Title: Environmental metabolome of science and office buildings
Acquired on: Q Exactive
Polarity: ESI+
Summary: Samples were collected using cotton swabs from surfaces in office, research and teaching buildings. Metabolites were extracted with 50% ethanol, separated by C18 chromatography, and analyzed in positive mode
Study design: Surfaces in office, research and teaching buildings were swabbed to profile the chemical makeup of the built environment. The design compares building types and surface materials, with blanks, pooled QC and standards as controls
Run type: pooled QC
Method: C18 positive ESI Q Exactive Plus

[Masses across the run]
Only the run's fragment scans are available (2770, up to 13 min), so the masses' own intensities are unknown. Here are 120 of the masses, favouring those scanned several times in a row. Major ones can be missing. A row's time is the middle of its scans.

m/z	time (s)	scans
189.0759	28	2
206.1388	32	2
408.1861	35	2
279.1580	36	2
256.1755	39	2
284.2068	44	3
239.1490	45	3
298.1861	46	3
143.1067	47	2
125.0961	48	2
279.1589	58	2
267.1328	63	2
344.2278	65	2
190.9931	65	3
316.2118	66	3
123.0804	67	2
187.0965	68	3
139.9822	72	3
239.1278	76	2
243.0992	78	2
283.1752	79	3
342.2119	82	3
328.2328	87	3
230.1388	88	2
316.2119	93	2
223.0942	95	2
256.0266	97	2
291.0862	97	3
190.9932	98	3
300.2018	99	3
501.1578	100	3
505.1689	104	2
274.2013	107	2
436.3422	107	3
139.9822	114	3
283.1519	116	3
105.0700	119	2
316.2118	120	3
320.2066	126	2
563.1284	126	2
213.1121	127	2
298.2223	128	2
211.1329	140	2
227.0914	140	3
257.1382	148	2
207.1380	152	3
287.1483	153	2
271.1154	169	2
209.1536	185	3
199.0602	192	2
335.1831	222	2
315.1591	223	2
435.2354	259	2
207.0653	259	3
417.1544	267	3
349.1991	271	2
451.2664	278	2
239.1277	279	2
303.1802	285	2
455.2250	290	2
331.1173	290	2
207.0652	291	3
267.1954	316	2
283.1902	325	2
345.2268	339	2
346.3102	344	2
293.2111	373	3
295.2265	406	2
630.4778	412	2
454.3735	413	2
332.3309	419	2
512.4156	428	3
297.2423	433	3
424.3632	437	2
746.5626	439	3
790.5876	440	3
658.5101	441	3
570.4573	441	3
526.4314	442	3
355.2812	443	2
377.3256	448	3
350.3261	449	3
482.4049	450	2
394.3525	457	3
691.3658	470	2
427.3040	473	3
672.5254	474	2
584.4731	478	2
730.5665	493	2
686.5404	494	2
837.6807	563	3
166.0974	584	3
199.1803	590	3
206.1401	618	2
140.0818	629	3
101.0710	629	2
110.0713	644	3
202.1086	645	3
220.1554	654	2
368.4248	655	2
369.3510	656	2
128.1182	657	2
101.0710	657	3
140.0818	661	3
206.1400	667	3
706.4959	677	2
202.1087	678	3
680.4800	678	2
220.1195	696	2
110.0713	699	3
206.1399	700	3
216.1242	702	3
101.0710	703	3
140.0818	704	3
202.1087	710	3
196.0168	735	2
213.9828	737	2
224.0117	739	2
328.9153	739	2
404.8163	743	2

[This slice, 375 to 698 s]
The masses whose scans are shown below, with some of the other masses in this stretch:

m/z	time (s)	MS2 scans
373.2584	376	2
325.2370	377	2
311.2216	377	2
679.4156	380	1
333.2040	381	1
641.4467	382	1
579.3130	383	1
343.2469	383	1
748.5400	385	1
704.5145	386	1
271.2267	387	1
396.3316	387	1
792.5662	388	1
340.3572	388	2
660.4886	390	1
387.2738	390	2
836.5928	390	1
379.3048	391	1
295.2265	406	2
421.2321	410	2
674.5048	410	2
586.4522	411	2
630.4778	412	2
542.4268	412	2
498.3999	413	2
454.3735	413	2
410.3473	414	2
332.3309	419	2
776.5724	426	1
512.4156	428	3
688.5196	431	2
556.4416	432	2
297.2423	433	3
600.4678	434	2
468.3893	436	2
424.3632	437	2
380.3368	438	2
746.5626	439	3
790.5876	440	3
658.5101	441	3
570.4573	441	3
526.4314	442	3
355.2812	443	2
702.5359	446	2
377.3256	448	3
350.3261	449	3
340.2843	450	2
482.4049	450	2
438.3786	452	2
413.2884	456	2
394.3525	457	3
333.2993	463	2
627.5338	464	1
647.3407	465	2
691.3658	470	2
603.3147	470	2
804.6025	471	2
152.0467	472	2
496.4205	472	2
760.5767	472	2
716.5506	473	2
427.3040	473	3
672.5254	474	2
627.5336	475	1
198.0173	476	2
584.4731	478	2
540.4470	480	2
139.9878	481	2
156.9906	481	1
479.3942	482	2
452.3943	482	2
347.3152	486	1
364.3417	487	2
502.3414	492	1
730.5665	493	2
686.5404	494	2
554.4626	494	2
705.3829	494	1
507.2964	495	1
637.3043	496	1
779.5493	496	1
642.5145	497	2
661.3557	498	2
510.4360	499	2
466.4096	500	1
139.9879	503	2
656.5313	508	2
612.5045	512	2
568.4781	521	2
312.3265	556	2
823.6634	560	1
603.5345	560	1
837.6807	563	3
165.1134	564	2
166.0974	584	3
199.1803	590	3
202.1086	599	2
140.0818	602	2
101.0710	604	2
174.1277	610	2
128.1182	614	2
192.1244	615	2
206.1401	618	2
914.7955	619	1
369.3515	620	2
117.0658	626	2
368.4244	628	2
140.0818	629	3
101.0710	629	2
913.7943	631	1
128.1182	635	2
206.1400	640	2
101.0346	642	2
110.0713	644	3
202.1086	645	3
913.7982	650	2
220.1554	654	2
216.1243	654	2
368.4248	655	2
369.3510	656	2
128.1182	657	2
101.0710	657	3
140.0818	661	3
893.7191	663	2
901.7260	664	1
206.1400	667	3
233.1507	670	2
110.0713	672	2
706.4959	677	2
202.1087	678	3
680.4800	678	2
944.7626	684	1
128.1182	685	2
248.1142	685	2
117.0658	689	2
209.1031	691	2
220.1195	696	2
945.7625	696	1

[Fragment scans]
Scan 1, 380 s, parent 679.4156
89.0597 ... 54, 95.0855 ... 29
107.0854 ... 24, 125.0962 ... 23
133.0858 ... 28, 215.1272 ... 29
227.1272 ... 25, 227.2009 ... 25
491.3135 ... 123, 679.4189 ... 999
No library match. Candidate ion formulas, none certain: C32H65NaO11P+ 0.25. Fragments with one fitting formula: 133.0858 C6H13O3+, 125.0962 C8H13O+, 107.0854 C8H11+, 95.0855 C7H11+, 89.0597 C4H9O2+.

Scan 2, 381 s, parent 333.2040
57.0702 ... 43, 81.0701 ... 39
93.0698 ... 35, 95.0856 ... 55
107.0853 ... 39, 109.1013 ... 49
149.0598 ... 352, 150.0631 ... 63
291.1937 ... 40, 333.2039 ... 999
Likely formula C18H30O4 ([M+Na]+, ion C18H30NaO4+). (p = 0.72).
Fragment ions:
m/z 333.2039 C18H30NaO4+ (precursor)
m/z 291.1937 C16H28NaO3+
m/z 149.0598 C9H9O2+
m/z 109.1013 C8H13+
m/z 107.0853 C8H11+
m/z 95.0856 C7H11+
m/z 93.0698 C7H9+
m/z 81.0701 C6H9+
m/z 57.0702 C4H9+

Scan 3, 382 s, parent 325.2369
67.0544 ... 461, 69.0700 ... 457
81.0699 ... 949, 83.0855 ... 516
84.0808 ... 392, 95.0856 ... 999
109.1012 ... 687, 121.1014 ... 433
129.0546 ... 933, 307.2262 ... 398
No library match. Formula: undetermined. Precursor loses H2O to 307.2262. Fragments with one fitting formula: 129.0546 C6H9O3+, 121.1014 C9H13+, 109.1012 C8H13+, 95.0856 C7H11+, 84.0808 C5H10N+, 83.0855 C6H11+, 81.0699 C6H9+, 69.0700 C5H9+, 67.0544 C5H7+.

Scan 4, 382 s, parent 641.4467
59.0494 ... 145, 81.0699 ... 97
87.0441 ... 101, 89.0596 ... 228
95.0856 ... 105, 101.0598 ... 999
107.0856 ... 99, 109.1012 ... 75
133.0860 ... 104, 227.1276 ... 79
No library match. Candidate ion formulas, none certain: C32H65O12+ 0.80. If right, neutral C32H64O12, [M+H]+. Under C32H65O12+: peaks explained: 227.1276 C12H19O4+, 133.0860 C6H13O3+, 109.1012 C8H13+, 107.0856 C8H11+, 101.0598 C5H9O2+, 95.0856 C7H11+, 89.0596 C4H9O2+, 87.0441 C4H7O2+, 81.0699 C6H9+, 59.0494 C3H7O+.

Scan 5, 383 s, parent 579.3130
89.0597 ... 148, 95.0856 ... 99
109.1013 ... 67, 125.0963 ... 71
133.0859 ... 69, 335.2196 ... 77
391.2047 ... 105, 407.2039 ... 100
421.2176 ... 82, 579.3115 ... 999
Best ion formula, uncertain: C29H48NaO10+. This ion alone may not settle the call. (p = 0.75).
Fragment ions:
m/z 579.3115 C29H48NaO10+ (precursor)
m/z 407.2039 C20H32NaO7+
m/z 335.2196 C18H32NaO4+
m/z 133.0859 C6H13O3+
m/z 125.0963 C8H13O+
m/z 109.1013 C8H13+
m/z 95.0856 C7H11+
m/z 89.0597 C4H9O2+

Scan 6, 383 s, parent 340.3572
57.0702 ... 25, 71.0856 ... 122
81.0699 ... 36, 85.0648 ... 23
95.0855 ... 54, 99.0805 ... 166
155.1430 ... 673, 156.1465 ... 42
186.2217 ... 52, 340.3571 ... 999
Best ion formula, uncertain: C22H46NO+. (p = 0.82).
Structure candidates for C22H46NO [M]+, most likely first:
0.15 CCCCCCCCCC[N+](C)(C)CCCCC(=O)CCCCC (in silico)
0.85 something else
Fragment ions:
m/z 340.3571 C22H46NO+ (precursor)
m/z 186.2217 C12H28N+
m/z 155.1430 C10H19O+
m/z 99.0805 C6H11O+
m/z 95.0855 C7H11+
m/z 81.0699 C6H9+
m/z 71.0856 C5H11+

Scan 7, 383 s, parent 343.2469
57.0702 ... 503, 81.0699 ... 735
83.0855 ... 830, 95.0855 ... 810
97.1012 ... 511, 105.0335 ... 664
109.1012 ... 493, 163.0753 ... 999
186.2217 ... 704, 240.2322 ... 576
Best ion formula, uncertain: C19H35O5+. This ion alone may not settle the call. (p = 0.63).
Fragment ions:
m/z 163.0753 C10H11O2+
m/z 109.1012 C8H13+
m/z 105.0335 C7H5O+
m/z 97.1012 C7H13+
m/z 95.0855 C7H11+
m/z 83.0855 C6H11+
m/z 81.0699 C6H9+
m/z 57.0702 C4H9+

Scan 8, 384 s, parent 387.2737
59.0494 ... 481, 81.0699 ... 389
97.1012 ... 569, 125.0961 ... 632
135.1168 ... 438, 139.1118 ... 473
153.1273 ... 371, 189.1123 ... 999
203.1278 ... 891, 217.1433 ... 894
Likely formula C21H38O6 ([M+H]+, ion C21H39O6+). (p = 0.76).
Fragment ions:
m/z 217.1433 C11H21O4+
m/z 203.1278 C10H19O4+
m/z 189.1123 C9H17O4+
m/z 153.1273 C10H17O+
m/z 139.1118 C9H15O+
m/z 135.1168 C10H15+
m/z 125.0961 C8H13O+
m/z 97.1012 C7H13+
m/z 81.0699 C6H9+
m/z 59.0494 C3H7O+

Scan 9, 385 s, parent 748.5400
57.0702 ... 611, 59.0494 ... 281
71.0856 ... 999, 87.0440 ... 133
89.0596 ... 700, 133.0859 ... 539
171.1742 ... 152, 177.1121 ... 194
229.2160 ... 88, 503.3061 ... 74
[M+NH4]+ of C36H74O14; a weak lead is CCCCCCCCCCOCCOCCOCCOCCOCCOCCOCCOCCOCCOCCOCCOCCOCCO or something close to it. (p = 0.56). Class: Organooxygen compounds.
Fragment ions:
m/z 503.3061 C22H47O12+
m/z 229.2160 C14H29O2+
m/z 177.1121 C8H17O4+
m/z 171.1742 C11H23O+
m/z 133.0859 C6H13O3+
m/z 89.0596 C4H9O2+
m/z 87.0440 C4H7O2+
m/z 71.0856 C5H11+
m/z 59.0494 C3H7O+
m/z 57.0702 C4H9+

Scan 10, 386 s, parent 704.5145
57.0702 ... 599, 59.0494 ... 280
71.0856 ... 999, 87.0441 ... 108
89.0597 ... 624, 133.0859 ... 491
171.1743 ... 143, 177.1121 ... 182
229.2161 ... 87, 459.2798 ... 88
Likely formula C34H70O13 ([M+NH4]+, ion C34H74NO13+). (p = 0.83). Class: Organooxygen compounds.
Structure candidates for C34H70O13 [M+NH4]+, most likely first:
0.21 CCCCCCCCOCC(C)OCC(C)OCCOCCOCCOCCOCCOCCOCCOCCOCCOCCO (in silico)
0.79 something else
Fragment ions:
m/z 459.2798 C20H43O11+
m/z 229.2161 C14H29O2+
m/z 177.1121 C8H17O4+
m/z 171.1743 C11H23O+
m/z 133.0859 C6H13O3+
m/z 89.0597 C4H9O2+
m/z 87.0441 C4H7O2+
m/z 71.0856 C5H11+
m/z 59.0494 C3H7O+
m/z 57.0702 C4H9+

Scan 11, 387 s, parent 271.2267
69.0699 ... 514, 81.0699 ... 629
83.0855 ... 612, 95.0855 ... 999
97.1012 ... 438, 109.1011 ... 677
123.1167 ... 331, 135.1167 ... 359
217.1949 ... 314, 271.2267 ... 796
Likely formula C16H30O3 ([M+H]+, ion C16H31O3+). (p = 0.87).
Fragment ions:
m/z 271.2267 C16H31O3+ (precursor)
m/z 217.1949 C16H25+
m/z 135.1167 C10H15+
m/z 123.1167 C9H15+
m/z 109.1011 C8H13+
m/z 97.1012 C7H13+
m/z 95.0855 C7H11+
m/z 83.0855 C6H11+
m/z 81.0699 C6H9+
m/z 69.0699 C5H9+

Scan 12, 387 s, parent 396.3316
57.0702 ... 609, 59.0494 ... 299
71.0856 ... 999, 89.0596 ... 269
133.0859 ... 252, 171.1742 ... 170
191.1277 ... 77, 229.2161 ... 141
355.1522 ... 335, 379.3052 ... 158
Likely formula C20H42O6 ([M+NH4]+, ion C20H46NO6+). (p = 0.99). Class: Organooxygen compounds.
Structure candidates for C20H42O6 [M+NH4]+, most likely first:
0.07 CCCCCCCCOCC(C)OCC(C)OCCOCCOCCO (in silico)
0.04 CCCCC(CC)COCC(C)OCC(C)OCCOCCOCCO (in silico)
0.89 something else
Fragment ions:
m/z 379.3052 C20H43O6+
m/z 191.1277 C9H19O4+
m/z 171.1742 C11H23O+
m/z 133.0859 C6H13O3+
m/z 89.0596 C4H9O2+
m/z 71.0856 C5H11+
m/z 59.0494 C3H7O+
m/z 57.0702 C4H9+

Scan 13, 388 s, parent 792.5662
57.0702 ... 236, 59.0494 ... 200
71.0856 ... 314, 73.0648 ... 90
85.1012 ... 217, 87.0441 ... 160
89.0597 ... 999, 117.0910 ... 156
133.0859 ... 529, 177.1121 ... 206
[M+NH4]+ of C38H78O15; probably CCCCCCCCCCOCCOCCOCCOCCOCCOCCOCCOCCOCCOCCOCCOCCOCCOCCO or a near isomer. (p = 0.70).
Fragment ions:
m/z 177.1121 C8H17O4+
m/z 133.0859 C6H13O3+
m/z 117.0910 C6H13O2+
m/z 89.0597 C4H9O2+
m/z 87.0441 C4H7O2+
m/z 85.1012 C6H13+
m/z 73.0648 C4H9O+
m/z 71.0856 C5H11+
m/z 59.0494 C3H7O+
m/z 57.0702 C4H9+

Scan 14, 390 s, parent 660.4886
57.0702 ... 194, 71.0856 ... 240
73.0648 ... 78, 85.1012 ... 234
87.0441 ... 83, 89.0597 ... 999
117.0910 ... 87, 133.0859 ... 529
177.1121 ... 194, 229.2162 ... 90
[M+NH4]+ of C32H66O12; a weak lead is CCCCCCCCCCOCCOCCOCCOCCOCCOCCOCCOCCOCCOCCOCCO or something close to it. (p = 0.60).
Fragment ions:
m/z 229.2162 C14H29O2+
m/z 177.1121 C8H17O4+
m/z 133.0859 C6H13O3+
m/z 117.0910 C6H13O2+
m/z 89.0597 C4H9O2+
m/z 87.0441 C4H7O2+
m/z 85.1012 C6H13+
m/z 73.0648 C4H9O+
m/z 71.0856 C5H11+
m/z 57.0702 C4H9+

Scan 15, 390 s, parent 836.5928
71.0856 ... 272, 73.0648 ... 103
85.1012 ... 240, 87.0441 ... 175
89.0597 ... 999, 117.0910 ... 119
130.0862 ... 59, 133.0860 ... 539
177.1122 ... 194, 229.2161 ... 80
[M+NH4]+ of C40H82O16; a weak lead is CCCCCCCCCCOCCOCCOCCOCCOCCOCCOCCOCCOCCOCCOCCOCCOCCOCCOCCO or something close to it. (p = 0.52). Class: Organooxygen compounds.
Structure candidates for C40H82O16 [M+NH4]+, most likely first:
0.43 CCCCCCCCCCOCCOCCOCCOCCOCCOCCOCCOCCOCCOCCOCCOCCOCCOCCOCCO
0.57 something else
Fragment ions:
m/z 229.2161 C14H29O2+
m/z 177.1122 C8H17O4+
m/z 133.0860 C6H13O3+
m/z 117.0910 C6H13O2+
m/z 89.0597 C4H9O2+
m/z 87.0441 C4H7O2+
m/z 85.1012 C6H13+
m/z 73.0648 C4H9O+
m/z 71.0856 C5H11+

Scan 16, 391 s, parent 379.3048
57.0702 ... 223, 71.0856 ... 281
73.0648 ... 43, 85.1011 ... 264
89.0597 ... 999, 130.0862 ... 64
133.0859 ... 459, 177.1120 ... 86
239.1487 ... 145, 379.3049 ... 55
Comes out with scan 12, and the two masses fit one molecule, C20H42O6, as [M+NH4]+ there and [M+H]+ here. [M+H]+ of C20H42O6; a weak lead is 2-[2-[2-[2-(2-decoxyethoxy)ethoxy]ethoxy]ethoxy]ethanol, CCCCCCCCCCOCCOCCOCCOCCOCCO or something close to it. (p = 0.63).
Fragment ions:
m/z 379.3049 C20H43O6+ (precursor)
m/z 239.1487 C10H23O6+
m/z 177.1120 C8H17O4+
m/z 133.0859 C6H13O3+
m/z 89.0597 C4H9O2+
m/z 85.1011 C6H13+
m/z 73.0648 C4H9O+
m/z 71.0856 C5H11+
m/z 57.0702 C4H9+

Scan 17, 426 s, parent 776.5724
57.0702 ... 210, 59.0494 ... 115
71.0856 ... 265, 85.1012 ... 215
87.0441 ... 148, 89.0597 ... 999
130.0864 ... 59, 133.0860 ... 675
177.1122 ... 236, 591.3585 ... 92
Best ion formula, uncertain: C38H82NO14+. (p = 0.50). Class: Organooxygen compounds.
Structure candidates for C38H78O14 [M+NH4]+, most likely first:
0.42 CCCCCCCCCCCCOCCOCCOCCOCCOCCOCCOCCOCCOCCOCCOCCOCCOCCO
0.58 something else
Fragment ions:
m/z 591.3585 C26H55O14+
m/z 177.1122 C8H17O4+
m/z 133.0860 C6H13O3+
m/z 89.0597 C4H9O2+
m/z 87.0441 C4H7O2+
m/z 85.1012 C6H13+
m/z 71.0856 C5H11+
m/z 59.0494 C3H7O+
m/z 57.0702 C4H9+

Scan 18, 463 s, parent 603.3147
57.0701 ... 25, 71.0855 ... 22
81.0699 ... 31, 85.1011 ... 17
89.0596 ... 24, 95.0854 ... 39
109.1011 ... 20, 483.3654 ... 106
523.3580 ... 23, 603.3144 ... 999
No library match. Formula: undetermined. Precursor loses SO3 to 523.3580. Fragments with one fitting formula: 109.1011 C8H13+, 95.0854 C7H11+, 89.0596 C4H9O2+, 85.1011 C6H13+, 81.0699 C6H9+, 71.0855 C5H11+, 57.0701 C4H9+.

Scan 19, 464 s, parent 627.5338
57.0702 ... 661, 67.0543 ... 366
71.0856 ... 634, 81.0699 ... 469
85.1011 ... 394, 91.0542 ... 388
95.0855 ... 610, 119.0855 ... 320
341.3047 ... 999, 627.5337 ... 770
Best ion formula, uncertain: C41H71O4+. (p = 0.51).
Fragment ions:
m/z 627.5337 C41H71O4+ (precursor)
m/z 341.3047 C21H41O3+
m/z 119.0855 C9H11+
m/z 95.0855 C7H11+
m/z 91.0542 C7H7+
m/z 85.1011 C6H13+
m/z 81.0699 C6H9+
m/z 71.0856 C5H11+
m/z 67.0543 C5H7+
m/z 57.0702 C4H9+

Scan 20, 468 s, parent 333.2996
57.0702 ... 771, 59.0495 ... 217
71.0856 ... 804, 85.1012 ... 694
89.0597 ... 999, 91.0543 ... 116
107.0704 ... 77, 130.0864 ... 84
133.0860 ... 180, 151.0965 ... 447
[M+H]+ of C19H40O4; a weak lead is 2-[2-(2-tridecoxyethoxy)ethoxy]ethanol, CCCCCCCCCCCCCOCCOCCOCCO or something close to it. (p = 0.55).
Fragment ions:
m/z 151.0965 C6H15O4+
m/z 107.0704 C4H11O3+
m/z 91.0543 C7H7+
m/z 85.1012 C6H13+
m/z 71.0856 C5H11+
m/z 59.0495 C3H7O+
m/z 57.0702 C4H9+

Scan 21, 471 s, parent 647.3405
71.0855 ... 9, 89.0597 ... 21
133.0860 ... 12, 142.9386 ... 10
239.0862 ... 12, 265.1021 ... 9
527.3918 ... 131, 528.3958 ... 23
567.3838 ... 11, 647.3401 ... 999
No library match. Formula: undetermined. Fragments with one fitting formula: 133.0860 C6H13O3+, 89.0597 C4H9O2+, 71.0855 C5H11+.

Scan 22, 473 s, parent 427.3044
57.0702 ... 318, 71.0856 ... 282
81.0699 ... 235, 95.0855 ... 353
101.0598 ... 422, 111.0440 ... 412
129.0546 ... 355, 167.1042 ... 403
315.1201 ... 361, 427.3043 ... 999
Best ion formula, uncertain: C24H43O6+.
Fragment ions:
m/z 427.3043 C24H43O6+ (precursor)
m/z 129.0546 C6H9O3+
m/z 111.0440 C6H7O2+
m/z 101.0598 C5H9O2+
m/z 95.0855 C7H11+
m/z 81.0699 C6H9+
m/z 71.0856 C5H11+
m/z 57.0702 C4H9+

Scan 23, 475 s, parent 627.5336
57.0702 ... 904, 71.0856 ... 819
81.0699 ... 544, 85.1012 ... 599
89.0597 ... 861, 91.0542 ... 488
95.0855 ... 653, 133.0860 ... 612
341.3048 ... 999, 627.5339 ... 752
Best ion formula, uncertain: C41H71O4+. (p = 0.51).
Fragment ions:
m/z 627.5339 C41H71O4+ (precursor)
m/z 341.3048 C21H41O3+
m/z 95.0855 C7H11+
m/z 91.0542 C7H7+
m/z 85.1012 C6H13+
m/z 81.0699 C6H9+
m/z 71.0856 C5H11+
m/z 57.0702 C4H9+

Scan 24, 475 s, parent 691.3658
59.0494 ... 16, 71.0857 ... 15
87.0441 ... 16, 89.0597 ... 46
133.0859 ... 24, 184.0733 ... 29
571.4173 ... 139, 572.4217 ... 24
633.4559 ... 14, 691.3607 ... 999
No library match. Formula: undetermined. Fragments with one fitting formula: 133.0859 C6H13O3+, 89.0597 C4H9O2+, 87.0441 C4H7O2+, 71.0857 C5H11+, 59.0494 C3H7O+.

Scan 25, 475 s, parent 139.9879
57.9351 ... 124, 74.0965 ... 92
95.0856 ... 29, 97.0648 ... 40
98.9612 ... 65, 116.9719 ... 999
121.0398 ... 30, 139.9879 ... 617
Likely inorganic or metal-containing ion. A better scan would help confirm this. (p = 0.78)

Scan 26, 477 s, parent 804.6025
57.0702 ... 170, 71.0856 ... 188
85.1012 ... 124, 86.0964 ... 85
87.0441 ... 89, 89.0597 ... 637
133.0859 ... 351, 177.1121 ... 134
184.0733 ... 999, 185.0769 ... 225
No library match. Formula: undetermined. Fragments with one fitting formula: 133.0859 C6H13O3+, 89.0597 C4H9O2+, 87.0441 C4H7O2+, 86.0964 C5H12N+, 85.1012 C6H13+, 71.0856 C5H11+, 57.0702 C4H9+.

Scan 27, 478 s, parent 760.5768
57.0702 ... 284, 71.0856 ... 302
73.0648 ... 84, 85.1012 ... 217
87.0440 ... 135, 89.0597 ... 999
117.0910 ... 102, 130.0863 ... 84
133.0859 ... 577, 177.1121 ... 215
[M+NH4]+ of C38H78O13; a weak lead is CCCCCCCCCCCCCCOCCOCCOCCOCCOCCOCCOCCOCCOCCOCCOCCOCCO or something close to it. (p = 0.52). Class: Organooxygen compounds.
Fragment ions:
m/z 177.1121 C8H17O4+
m/z 133.0859 C6H13O3+
m/z 117.0910 C6H13O2+
m/z 89.0597 C4H9O2+
m/z 87.0440 C4H7O2+
m/z 85.1012 C6H13+
m/z 73.0648 C4H9O+
m/z 71.0856 C5H11+
m/z 57.0702 C4H9+

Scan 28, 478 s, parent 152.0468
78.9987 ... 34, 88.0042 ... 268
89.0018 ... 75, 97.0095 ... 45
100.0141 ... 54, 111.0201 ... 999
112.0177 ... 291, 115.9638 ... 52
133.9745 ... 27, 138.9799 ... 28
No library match. Candidate ion formulas, none certain: C9H7NNa+ 0.08.

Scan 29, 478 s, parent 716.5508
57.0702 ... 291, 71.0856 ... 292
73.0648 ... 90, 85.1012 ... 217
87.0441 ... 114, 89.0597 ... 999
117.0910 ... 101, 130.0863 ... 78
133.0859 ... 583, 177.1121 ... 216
[M+NH4]+ of C36H74O12; a weak lead is CCCCCCCCCCCCCCOCCOCCOCCOCCOCCOCCOCCOCCOCCOCCOCCO or something close to it. (p = 0.55).
Fragment ions:
m/z 177.1121 C8H17O4+
m/z 133.0859 C6H13O3+
m/z 117.0910 C6H13O2+
m/z 89.0597 C4H9O2+
m/z 87.0441 C4H7O2+
m/z 85.1012 C6H13+
m/z 73.0648 C4H9O+
m/z 71.0856 C5H11+
m/z 57.0702 C4H9+

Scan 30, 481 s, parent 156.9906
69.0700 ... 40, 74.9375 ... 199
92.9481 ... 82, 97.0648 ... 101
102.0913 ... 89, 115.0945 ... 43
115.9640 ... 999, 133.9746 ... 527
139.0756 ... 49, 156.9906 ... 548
Likely inorganic or metal-containing ion. (p = 0.80)

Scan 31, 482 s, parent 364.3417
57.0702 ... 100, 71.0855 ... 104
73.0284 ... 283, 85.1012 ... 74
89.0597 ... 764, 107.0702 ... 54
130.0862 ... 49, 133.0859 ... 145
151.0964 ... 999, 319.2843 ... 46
[M+NH4]+ of C20H42O4; probably 2-[2-(2-tetradecoxyethoxy)ethoxy]ethanol, CCCCCCCCCCCCCCOCCOCCOCCO or a near isomer. (p = 0.71). Class: Organooxygen compounds.
Fragment ions:
m/z 319.2843 C18H39O4+
m/z 151.0964 C6H15O4+
m/z 107.0702 C4H11O3+
m/z 85.1012 C6H13+
m/z 73.0284 C3H5O2+
m/z 71.0855 C5H11+
m/z 57.0702 C4H9+

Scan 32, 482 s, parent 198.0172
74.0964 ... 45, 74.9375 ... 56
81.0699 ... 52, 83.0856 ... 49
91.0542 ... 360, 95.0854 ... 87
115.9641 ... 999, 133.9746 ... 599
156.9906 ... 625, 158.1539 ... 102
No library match. Formula: undetermined.

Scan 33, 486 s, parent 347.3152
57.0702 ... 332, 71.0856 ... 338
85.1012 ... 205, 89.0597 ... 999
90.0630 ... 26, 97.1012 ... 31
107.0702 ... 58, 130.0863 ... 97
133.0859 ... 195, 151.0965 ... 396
Elutes with scan 31, and the two masses fit one molecule, C20H42O4, as [M+NH4]+ there and [M+H]+ here. [M+H]+ of C20H42O4; probably 2-[2-(2-tetradecoxyethoxy)ethoxy]ethanol, CCCCCCCCCCCCCCOCCOCCOCCO or a near isomer. (p = 0.71). Class: Organooxygen compounds.
Fragment ions:
m/z 151.0965 C6H15O4+
m/z 107.0702 C4H11O3+
m/z 85.1012 C6H13+
m/z 71.0856 C5H11+
m/z 57.0702 C4H9+

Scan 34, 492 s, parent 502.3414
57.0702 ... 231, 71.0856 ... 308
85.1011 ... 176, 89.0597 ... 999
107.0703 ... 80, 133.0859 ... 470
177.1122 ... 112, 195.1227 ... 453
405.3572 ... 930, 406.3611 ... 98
[M+NH4]+ of C23H48O8S; a weak lead is CCCCCCCCCCCCCCCOCCOCCOCCOCCOS(=O)(=O)O or something close to it. (p = 0.68).
Fragment ions:
m/z 405.3572 C23H49O5+
m/z 195.1227 C8H19O5+
m/z 177.1122 C8H17O4+
m/z 133.0859 C6H13O3+
m/z 107.0703 C4H11O3+
m/z 89.0597 C4H9O2+
m/z 85.1011 C6H13+
m/z 71.0856 C5H11+
m/z 57.0702 C4H9+

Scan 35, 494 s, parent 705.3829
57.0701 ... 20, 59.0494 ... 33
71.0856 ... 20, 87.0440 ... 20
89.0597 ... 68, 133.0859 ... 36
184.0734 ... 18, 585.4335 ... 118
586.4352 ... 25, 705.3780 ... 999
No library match. Formula: undetermined. Fragments with one fitting formula: 133.0859 C6H13O3+, 89.0597 C4H9O2+, 87.0440 C4H7O2+, 71.0856 C5H11+, 59.0494 C3H7O+, 57.0701 C4H9+.

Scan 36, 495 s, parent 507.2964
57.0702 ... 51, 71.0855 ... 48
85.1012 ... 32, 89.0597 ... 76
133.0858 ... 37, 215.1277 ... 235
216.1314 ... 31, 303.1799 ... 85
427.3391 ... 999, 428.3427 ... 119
Comes out with scan 34, and together they fit one molecule, C23H48O8S, as [M+NH4]+ there and [M+Na]+ here. [M+Na]+ of C23H48O8S; a weak lead is CCCCCCCCCCCCCCCOCCOCCOCCOCCOS(=O)(=O)O or something close to it. (p = 0.62). Class: Organic sulfuric acids and derivatives.
Fragment ions:
m/z 427.3391 C23H48NaO5+
m/z 215.1277 C11H19O4+
m/z 89.0597 C4H9O2+
m/z 71.0855 C5H11+
m/z 57.0702 C4H9+

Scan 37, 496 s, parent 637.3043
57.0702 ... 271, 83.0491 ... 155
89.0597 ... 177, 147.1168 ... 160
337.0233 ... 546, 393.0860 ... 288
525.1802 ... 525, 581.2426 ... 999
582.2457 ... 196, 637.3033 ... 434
Best ion formula, uncertain: C33H51O8P2+. (p = 0.58).
Structure candidates for C33H50O8P2 [M+H]+, most likely first:
0.47 CC(C)(C)c1ccc(OP2(=O)OCC3(CO2)COP(=O)(Oc2ccc(C(C)(C)C)cc2C(C)(C)C)OC3)c(C(C)(C)C)c1
0.53 something else
Fragment ions:
m/z 637.3033 C33H51O8P2+ (precursor)
m/z 581.2426 C29H43O8P2+
m/z 525.1802 C25H35O8P2+
m/z 393.0860 C15H23O8P2+
m/z 337.0233 C11H15O8P2+
m/z 147.1168 C11H15+
m/z 83.0491 C5H7O+
m/z 57.0702 C4H9+

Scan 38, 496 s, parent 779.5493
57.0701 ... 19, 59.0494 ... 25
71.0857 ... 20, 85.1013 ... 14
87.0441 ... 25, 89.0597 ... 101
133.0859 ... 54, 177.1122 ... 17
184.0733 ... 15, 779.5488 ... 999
[M+Na]+ of C39H80O13; a weak lead is CCCCCCCCCCCCCOCCCCOCCOCCOCCOCCOCCOCCOCCOCCOCCOCCOCCO or something close to it. (p = 0.52). Class: Organooxygen compounds. This ion alone may not settle the call.
Fragment ions:
m/z 779.5488 C39H80NaO13+ (precursor)
m/z 177.1122 C8H17O4+
m/z 133.0859 C6H13O3+
m/z 89.0597 C4H9O2+
m/z 87.0441 C4H7O2+
m/z 85.1013 C6H13+
m/z 71.0857 C5H11+
m/z 59.0494 C3H7O+
m/z 57.0701 C4H9+

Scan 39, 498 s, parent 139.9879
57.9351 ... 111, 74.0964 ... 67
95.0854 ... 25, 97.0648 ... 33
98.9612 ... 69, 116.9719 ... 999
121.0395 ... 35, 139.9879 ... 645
Likely inorganic or metal-containing ion. A better scan would help confirm this. (p = 0.78)

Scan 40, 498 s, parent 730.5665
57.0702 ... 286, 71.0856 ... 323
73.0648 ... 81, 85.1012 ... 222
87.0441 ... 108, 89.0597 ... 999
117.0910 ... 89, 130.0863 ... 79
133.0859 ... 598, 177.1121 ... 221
Best ion formula, uncertain: C37H80NO12+. (p = 0.58).
Structure candidates for C37H76O12 [M+NH4]+, most likely first:
0.50 CCCCCCCCCCCCCCCOCCOCCOCCOCCOCCOCCOCCOCCOCCOCCOCCO
0.50 something else
Fragment ions:
m/z 177.1121 C8H17O4+
m/z 133.0859 C6H13O3+
m/z 117.0910 C6H13O2+
m/z 89.0597 C4H9O2+
m/z 87.0441 C4H7O2+
m/z 85.1012 C6H13+
m/z 73.0648 C4H9O+
m/z 71.0856 C5H11+
m/z 57.0702 C4H9+

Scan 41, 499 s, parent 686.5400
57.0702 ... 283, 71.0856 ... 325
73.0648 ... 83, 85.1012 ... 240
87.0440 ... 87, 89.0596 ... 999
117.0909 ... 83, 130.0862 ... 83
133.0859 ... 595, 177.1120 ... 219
[M+NH4]+ of C35H72O11; a weak lead is CCCCCCCCCCCCCCCOCCOCCOCCOCCOCCOCCOCCOCCOCCOCCO or something close to it. (p = 0.52). Class: Organooxygen compounds.
Structure candidates for C35H72O11 [M+NH4]+, most likely first:
0.40 CCCCCCCCCCCCCCCOCCOCCOCCOCCOCCOCCOCCOCCOCCOCCO
0.60 something else
Fragment ions:
m/z 177.1120 C8H17O4+
m/z 133.0859 C6H13O3+
m/z 117.0909 C6H13O2+
m/z 89.0596 C4H9O2+
m/z 87.0440 C4H7O2+
m/z 85.1012 C6H13+
m/z 73.0648 C4H9O+
m/z 71.0856 C5H11+
m/z 57.0702 C4H9+

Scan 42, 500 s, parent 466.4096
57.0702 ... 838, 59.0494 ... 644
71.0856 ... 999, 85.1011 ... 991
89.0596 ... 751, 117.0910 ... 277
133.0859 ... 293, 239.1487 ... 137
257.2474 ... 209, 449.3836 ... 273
[M+NH4]+ of C25H52O6; a weak lead is CCCCCCCCCCCCCCCOCCOCCOCCOCCOCCO or something close to it. (p = 0.51). Class: Organooxygen compounds.
Structure candidates for C25H52O6 [M+NH4]+, most likely first:
0.13 CCCCCCCCCCCCCCCOCCOCCOCCOCCOCCO
0.05 CCCCCCCCCCCCCOCC(C)OCC(C)OCCOCCOCCO
0.82 something else
Fragment ions:
m/z 449.3836 C25H53O6+
m/z 239.1487 C10H23O6+
m/z 117.0910 C6H13O2+
m/z 85.1011 C6H13+
m/z 71.0856 C5H11+
m/z 59.0494 C3H7O+
m/z 57.0702 C4H9+

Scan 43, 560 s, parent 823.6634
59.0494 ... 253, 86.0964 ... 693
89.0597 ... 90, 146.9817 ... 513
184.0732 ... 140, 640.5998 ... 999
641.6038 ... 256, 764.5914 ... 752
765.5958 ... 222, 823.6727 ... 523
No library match. Formula: undetermined. Precursor loses C3H9N to 764.5914. Fragments with one fitting formula: 89.0597 C4H9O2+, 86.0964 C5H12N+, 59.0494 C3H7O+.

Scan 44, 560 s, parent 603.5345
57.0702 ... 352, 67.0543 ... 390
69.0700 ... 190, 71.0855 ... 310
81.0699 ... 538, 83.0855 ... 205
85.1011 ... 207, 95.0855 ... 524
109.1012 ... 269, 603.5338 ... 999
Likely formula C39H72O5 ([M+H-H2O]+, ion C39H71O4+). (p = 0.90). Class: Glycerolipids.
Fragment ions:
m/z 603.5338 C39H71O4+ (precursor)
m/z 109.1012 C8H13+
m/z 95.0855 C7H11+
m/z 85.1011 C6H13+
m/z 83.0855 C6H11+
m/z 81.0699 C6H9+
m/z 71.0855 C5H11+
m/z 69.0700 C5H9+
m/z 67.0543 C5H7+
m/z 57.0702 C4H9+

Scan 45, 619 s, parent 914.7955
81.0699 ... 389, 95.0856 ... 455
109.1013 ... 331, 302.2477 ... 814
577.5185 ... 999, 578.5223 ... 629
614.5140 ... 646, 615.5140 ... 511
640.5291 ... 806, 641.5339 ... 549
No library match. Formula: undetermined. Fragments with one fitting formula: 109.1013 C8H13+, 95.0856 C7H11+, 81.0699 C6H9+.

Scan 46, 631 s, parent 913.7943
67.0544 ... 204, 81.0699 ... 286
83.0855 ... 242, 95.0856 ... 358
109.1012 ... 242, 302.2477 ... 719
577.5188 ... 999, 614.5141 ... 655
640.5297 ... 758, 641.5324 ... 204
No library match. Formula: undetermined. Fragments with one fitting formula: 109.1012 C8H13+, 95.0856 C7H11+, 83.0855 C6H11+, 81.0699 C6H9+, 67.0544 C5H7+.

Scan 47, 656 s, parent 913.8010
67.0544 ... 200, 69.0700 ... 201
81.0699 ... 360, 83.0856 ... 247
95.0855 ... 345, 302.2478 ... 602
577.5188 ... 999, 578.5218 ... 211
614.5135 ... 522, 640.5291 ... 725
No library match. Formula: undetermined. Fragments with one fitting formula: 95.0855 C7H11+, 83.0856 C6H11+, 81.0699 C6H9+, 69.0700 C5H9+, 67.0544 C5H7+.

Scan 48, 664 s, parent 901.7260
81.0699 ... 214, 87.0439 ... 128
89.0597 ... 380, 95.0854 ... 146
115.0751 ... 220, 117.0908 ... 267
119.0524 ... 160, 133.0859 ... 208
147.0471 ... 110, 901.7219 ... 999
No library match. Formula: undetermined. Fragments with one fitting formula: 133.0859 C6H13O3+, 117.0908 C6H13O2+, 115.0751 C6H11O2+, 95.0854 C7H11+, 89.0597 C4H9O2+, 87.0439 C4H7O2+, 81.0699 C6H9+.

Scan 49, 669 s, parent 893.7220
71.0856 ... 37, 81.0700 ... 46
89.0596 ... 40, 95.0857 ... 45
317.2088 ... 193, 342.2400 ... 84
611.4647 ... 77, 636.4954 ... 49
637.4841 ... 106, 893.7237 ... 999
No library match. Formula: undetermined. Fragments with one fitting formula: 95.0857 C7H11+, 89.0596 C4H9O2+, 81.0700 C6H9+, 71.0856 C5H11+.

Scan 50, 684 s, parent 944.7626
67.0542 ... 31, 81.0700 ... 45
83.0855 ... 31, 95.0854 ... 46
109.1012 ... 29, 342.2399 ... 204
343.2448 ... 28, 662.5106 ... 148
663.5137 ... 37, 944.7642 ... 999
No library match. Formula: undetermined. Fragments with one fitting formula: 109.1012 C8H13+, 95.0854 C7H11+, 83.0855 C6H11+, 81.0700 C6H9+, 67.0542 C5H7+.

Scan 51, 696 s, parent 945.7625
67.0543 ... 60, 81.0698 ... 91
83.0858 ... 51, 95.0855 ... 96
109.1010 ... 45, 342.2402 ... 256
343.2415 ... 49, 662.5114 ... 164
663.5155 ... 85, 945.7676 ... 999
Best ion formula, uncertain: C53H106N2O9P+. (p = 0.55).
Fragment ions:
m/z 945.7676 C53H106N2O9P+ (precursor)
m/z 662.5114 C36H73NO7P+
m/z 342.2402 C15H37NO5P+
m/z 109.1010 C8H13+
m/z 95.0855 C7H11+
m/z 83.0858 C6H11+
m/z 81.0698 C6H9+
m/z 67.0543 C5H7+

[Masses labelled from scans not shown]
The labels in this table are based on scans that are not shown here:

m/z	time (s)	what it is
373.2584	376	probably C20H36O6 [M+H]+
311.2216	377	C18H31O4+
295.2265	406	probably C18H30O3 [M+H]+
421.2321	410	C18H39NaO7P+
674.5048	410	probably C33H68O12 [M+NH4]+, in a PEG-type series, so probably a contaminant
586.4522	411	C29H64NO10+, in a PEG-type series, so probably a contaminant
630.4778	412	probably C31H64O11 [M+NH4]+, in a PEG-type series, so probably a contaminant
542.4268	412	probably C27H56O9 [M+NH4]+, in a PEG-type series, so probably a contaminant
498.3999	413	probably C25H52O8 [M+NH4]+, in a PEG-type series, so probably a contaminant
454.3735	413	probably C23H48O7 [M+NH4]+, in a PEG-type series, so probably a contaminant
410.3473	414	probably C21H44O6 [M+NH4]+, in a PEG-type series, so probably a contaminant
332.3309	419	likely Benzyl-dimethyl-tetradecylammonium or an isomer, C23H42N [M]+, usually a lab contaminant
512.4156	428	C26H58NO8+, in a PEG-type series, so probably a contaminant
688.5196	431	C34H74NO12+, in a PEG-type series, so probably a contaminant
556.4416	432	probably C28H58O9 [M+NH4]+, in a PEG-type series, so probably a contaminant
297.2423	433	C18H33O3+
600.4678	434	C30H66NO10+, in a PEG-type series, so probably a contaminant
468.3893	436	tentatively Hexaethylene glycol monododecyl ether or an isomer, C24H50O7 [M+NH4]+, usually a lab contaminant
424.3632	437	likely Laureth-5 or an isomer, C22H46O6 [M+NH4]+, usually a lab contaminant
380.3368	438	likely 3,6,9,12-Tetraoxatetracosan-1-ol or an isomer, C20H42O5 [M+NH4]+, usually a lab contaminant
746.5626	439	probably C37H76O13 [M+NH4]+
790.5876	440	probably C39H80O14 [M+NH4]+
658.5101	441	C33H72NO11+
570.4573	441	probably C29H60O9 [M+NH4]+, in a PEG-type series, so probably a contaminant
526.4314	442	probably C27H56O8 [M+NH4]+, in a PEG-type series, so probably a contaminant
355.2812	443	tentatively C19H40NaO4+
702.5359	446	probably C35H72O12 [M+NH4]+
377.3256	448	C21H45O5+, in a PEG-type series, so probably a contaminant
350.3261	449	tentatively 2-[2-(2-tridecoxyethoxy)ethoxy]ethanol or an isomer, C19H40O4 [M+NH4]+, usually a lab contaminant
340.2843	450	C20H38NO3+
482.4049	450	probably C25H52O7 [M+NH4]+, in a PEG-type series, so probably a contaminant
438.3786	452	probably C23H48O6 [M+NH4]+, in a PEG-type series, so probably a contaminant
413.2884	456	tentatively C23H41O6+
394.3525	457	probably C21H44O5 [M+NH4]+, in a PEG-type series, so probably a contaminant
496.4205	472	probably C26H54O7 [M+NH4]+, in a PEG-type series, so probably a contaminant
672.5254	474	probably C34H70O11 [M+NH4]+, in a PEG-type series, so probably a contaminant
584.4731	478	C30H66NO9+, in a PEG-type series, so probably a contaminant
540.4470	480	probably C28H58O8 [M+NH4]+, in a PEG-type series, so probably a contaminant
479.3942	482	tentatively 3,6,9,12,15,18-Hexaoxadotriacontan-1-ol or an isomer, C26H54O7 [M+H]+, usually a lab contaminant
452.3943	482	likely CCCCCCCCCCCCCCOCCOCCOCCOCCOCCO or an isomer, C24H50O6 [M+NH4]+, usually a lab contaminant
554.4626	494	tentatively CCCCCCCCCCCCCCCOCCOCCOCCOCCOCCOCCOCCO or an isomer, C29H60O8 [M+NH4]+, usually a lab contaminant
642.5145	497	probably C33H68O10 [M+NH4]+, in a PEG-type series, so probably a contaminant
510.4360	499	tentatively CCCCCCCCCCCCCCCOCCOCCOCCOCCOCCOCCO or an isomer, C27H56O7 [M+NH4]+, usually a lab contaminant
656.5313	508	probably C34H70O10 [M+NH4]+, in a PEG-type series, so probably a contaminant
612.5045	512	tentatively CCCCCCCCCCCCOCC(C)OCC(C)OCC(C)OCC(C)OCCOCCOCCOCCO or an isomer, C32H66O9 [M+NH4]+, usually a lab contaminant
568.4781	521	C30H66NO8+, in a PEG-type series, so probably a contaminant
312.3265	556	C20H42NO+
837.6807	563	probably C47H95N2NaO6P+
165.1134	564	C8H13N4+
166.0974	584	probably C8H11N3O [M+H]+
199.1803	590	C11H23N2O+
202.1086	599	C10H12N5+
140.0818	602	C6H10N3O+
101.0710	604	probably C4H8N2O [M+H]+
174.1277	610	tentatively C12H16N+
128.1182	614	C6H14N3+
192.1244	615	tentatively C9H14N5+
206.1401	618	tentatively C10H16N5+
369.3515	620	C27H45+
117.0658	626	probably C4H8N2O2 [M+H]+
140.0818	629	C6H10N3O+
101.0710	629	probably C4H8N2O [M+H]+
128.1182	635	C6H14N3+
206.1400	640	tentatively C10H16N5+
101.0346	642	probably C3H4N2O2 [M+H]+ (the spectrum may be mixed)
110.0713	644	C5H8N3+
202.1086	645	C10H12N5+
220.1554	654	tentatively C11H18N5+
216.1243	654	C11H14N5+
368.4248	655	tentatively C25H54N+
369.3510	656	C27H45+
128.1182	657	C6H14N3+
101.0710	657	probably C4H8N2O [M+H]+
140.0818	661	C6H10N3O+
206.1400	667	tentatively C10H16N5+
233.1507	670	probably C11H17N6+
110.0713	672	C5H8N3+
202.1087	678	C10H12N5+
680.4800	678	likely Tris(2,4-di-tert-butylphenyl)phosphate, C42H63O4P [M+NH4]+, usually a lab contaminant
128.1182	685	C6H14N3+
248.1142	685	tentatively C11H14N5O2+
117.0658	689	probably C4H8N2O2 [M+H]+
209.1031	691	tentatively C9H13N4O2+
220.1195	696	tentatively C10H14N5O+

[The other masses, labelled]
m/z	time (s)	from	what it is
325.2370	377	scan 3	unassigned
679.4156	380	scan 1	unassigned
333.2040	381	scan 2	probably C18H30O4 [M+Na]+
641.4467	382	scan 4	unassigned
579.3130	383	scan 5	tentatively C29H48NaO10+
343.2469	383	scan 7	tentatively C19H35O5+
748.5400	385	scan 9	tentatively CCCCCCCCCCOCCOCCOCCOCCOCCOCCOCCOCCOCCOCCOCCOCCOCCO or an isomer, C36H74O14 [M+NH4]+, usually a lab contaminant
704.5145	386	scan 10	probably C34H70O13 [M+NH4]+, in a PEG-type series, so probably a contaminant
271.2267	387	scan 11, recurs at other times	probably C16H30O3 [M+H]+ (perhaps background, or a peak's tail)
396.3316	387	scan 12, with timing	probably [M+NH4]+ of the molecule that gives 379.3048 (C20H42O6), usually a lab contaminant
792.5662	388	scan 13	likely CCCCCCCCCCOCCOCCOCCOCCOCCOCCOCCOCCOCCOCCOCCOCCOCCOCCO or an isomer, C38H78O15 [M+NH4]+, usually a lab contaminant
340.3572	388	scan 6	tentatively C22H46NO+
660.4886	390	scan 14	tentatively CCCCCCCCCCOCCOCCOCCOCCOCCOCCOCCOCCOCCOCCOCCO or an isomer, C32H66O12 [M+NH4]+, usually a lab contaminant
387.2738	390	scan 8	probably C21H38O6 [M+H]+
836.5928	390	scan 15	tentatively CCCCCCCCCCOCCOCCOCCOCCOCCOCCOCCOCCOCCOCCOCCOCCOCCOCCOCCO or an isomer, C40H82O16 [M+NH4]+, usually a lab contaminant
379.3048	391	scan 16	tentatively 2-[2-[2-[2-(2-decoxyethoxy)ethoxy]ethoxy]ethoxy]ethanol or an isomer, C20H42O6 [M+H]+, usually a lab contaminant
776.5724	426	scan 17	tentatively C38H82NO14+, in a PEG-type series, so probably a contaminant
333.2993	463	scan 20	tentatively 2-[2-(2-tridecoxyethoxy)ethoxy]ethanol or an isomer, C19H40O4 [M+H]+, usually a lab contaminant
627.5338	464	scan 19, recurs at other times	tentatively C41H71O4+ (perhaps background, or a peak's tail)
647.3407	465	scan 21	unassigned
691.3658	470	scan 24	unassigned
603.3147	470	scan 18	unassigned
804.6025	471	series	probably a PEG-type polymer or detergent, in a series 44.026 Da apart in neutral mass
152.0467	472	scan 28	unassigned
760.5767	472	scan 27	tentatively CCCCCCCCCCCCCCOCCOCCOCCOCCOCCOCCOCCOCCOCCOCCOCCOCCO or an isomer, C38H78O13 [M+NH4]+, usually a lab contaminant
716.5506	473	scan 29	tentatively CCCCCCCCCCCCCCOCCOCCOCCOCCOCCOCCOCCOCCOCCOCCOCCO or an isomer, C36H74O12 [M+NH4]+, usually a lab contaminant
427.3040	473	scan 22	tentatively C24H43O6+
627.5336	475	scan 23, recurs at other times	tentatively C41H71O4+ (perhaps background, or a peak's tail)
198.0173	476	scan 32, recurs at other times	unassigned (perhaps background, or a peak's tail)
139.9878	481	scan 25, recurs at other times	probably an inorganic or metal-containing ion (perhaps background, or a peak's tail)
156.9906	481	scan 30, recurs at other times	probably an inorganic or metal-containing ion (perhaps background, or a peak's tail)
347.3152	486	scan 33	likely 2-[2-(2-tetradecoxyethoxy)ethoxy]ethanol or an isomer, C20H42O4 [M+H]+, usually a lab contaminant
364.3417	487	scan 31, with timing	probably [M+NH4]+ of the molecule that gives 347.3152 (likely 2-[2-(2-tetradecoxyethoxy)ethoxy]ethanol or an isomer), usually a lab contaminant
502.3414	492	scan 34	tentatively CCCCCCCCCCCCCCCOCCOCCOCCOCCOS(=O)(=O)O or an isomer, C23H48O8S [M+NH4]+, usually a lab contaminant
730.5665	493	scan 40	tentatively C37H80NO12+, in a PEG-type series, so probably a contaminant
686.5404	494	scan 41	tentatively CCCCCCCCCCCCCCCOCCOCCOCCOCCOCCOCCOCCOCCOCCOCCO or an isomer, C35H72O11 [M+NH4]+, usually a lab contaminant
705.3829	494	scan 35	unassigned
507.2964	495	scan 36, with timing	probably [M+Na]+ of the molecule that gives 502.3414 (tentatively CCCCCCCCCCCCCCCOCCOCCOCCOCCOS(=O)(=O)O or an isomer), usually a lab contaminant
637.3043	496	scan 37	tentatively C33H51O8P2+
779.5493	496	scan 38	tentatively CCCCCCCCCCCCCOCCCCOCCOCCOCCOCCOCCOCCOCCOCCOCCOCCOCCO or an isomer, C39H80O13 [M+Na]+, usually a lab contaminant
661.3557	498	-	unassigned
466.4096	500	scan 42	tentatively CCCCCCCCCCCCCCCOCCOCCOCCOCCOCCO or an isomer, C25H52O6 [M+NH4]+, usually a lab contaminant
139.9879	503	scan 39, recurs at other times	probably an inorganic or metal-containing ion (perhaps background, or a peak's tail)
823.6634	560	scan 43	unassigned
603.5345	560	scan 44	probably C39H72O5 [M+H-H2O]+
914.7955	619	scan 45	unassigned
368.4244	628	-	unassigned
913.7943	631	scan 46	unassigned
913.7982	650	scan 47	unassigned
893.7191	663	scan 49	unassigned
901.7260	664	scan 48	unassigned
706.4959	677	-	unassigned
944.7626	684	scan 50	unassigned
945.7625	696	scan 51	tentatively C53H106N2O9P+

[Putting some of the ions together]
- At 391 s, 2 masses probably come from one molecule, tentatively 2-[2-[2-[2-(2-decoxyethoxy)ethoxy]ethoxy]ethoxy]ethanol or an isomer (C20H42O6), usually a lab contaminant: 379.3048 [M+H]+ and 396.3316 [M+NH4]+.
- At 486 s, 2 masses probably come from one molecule, likely 2-[2-(2-tetradecoxyethoxy)ethoxy]ethanol or an isomer (C20H42O4), usually a lab contaminant: 347.3152 [M+H]+ and 364.3417 [M+NH4]+.
- At 492 s, 2 masses probably come from one molecule, tentatively CCCCCCCCCCCCCCCOCCOCCOCCOCCOS(=O)(=O)O or an isomer (C23H48O8S), usually a lab contaminant: 502.3414 [M+NH4]+ and 507.2964 [M+Na]+.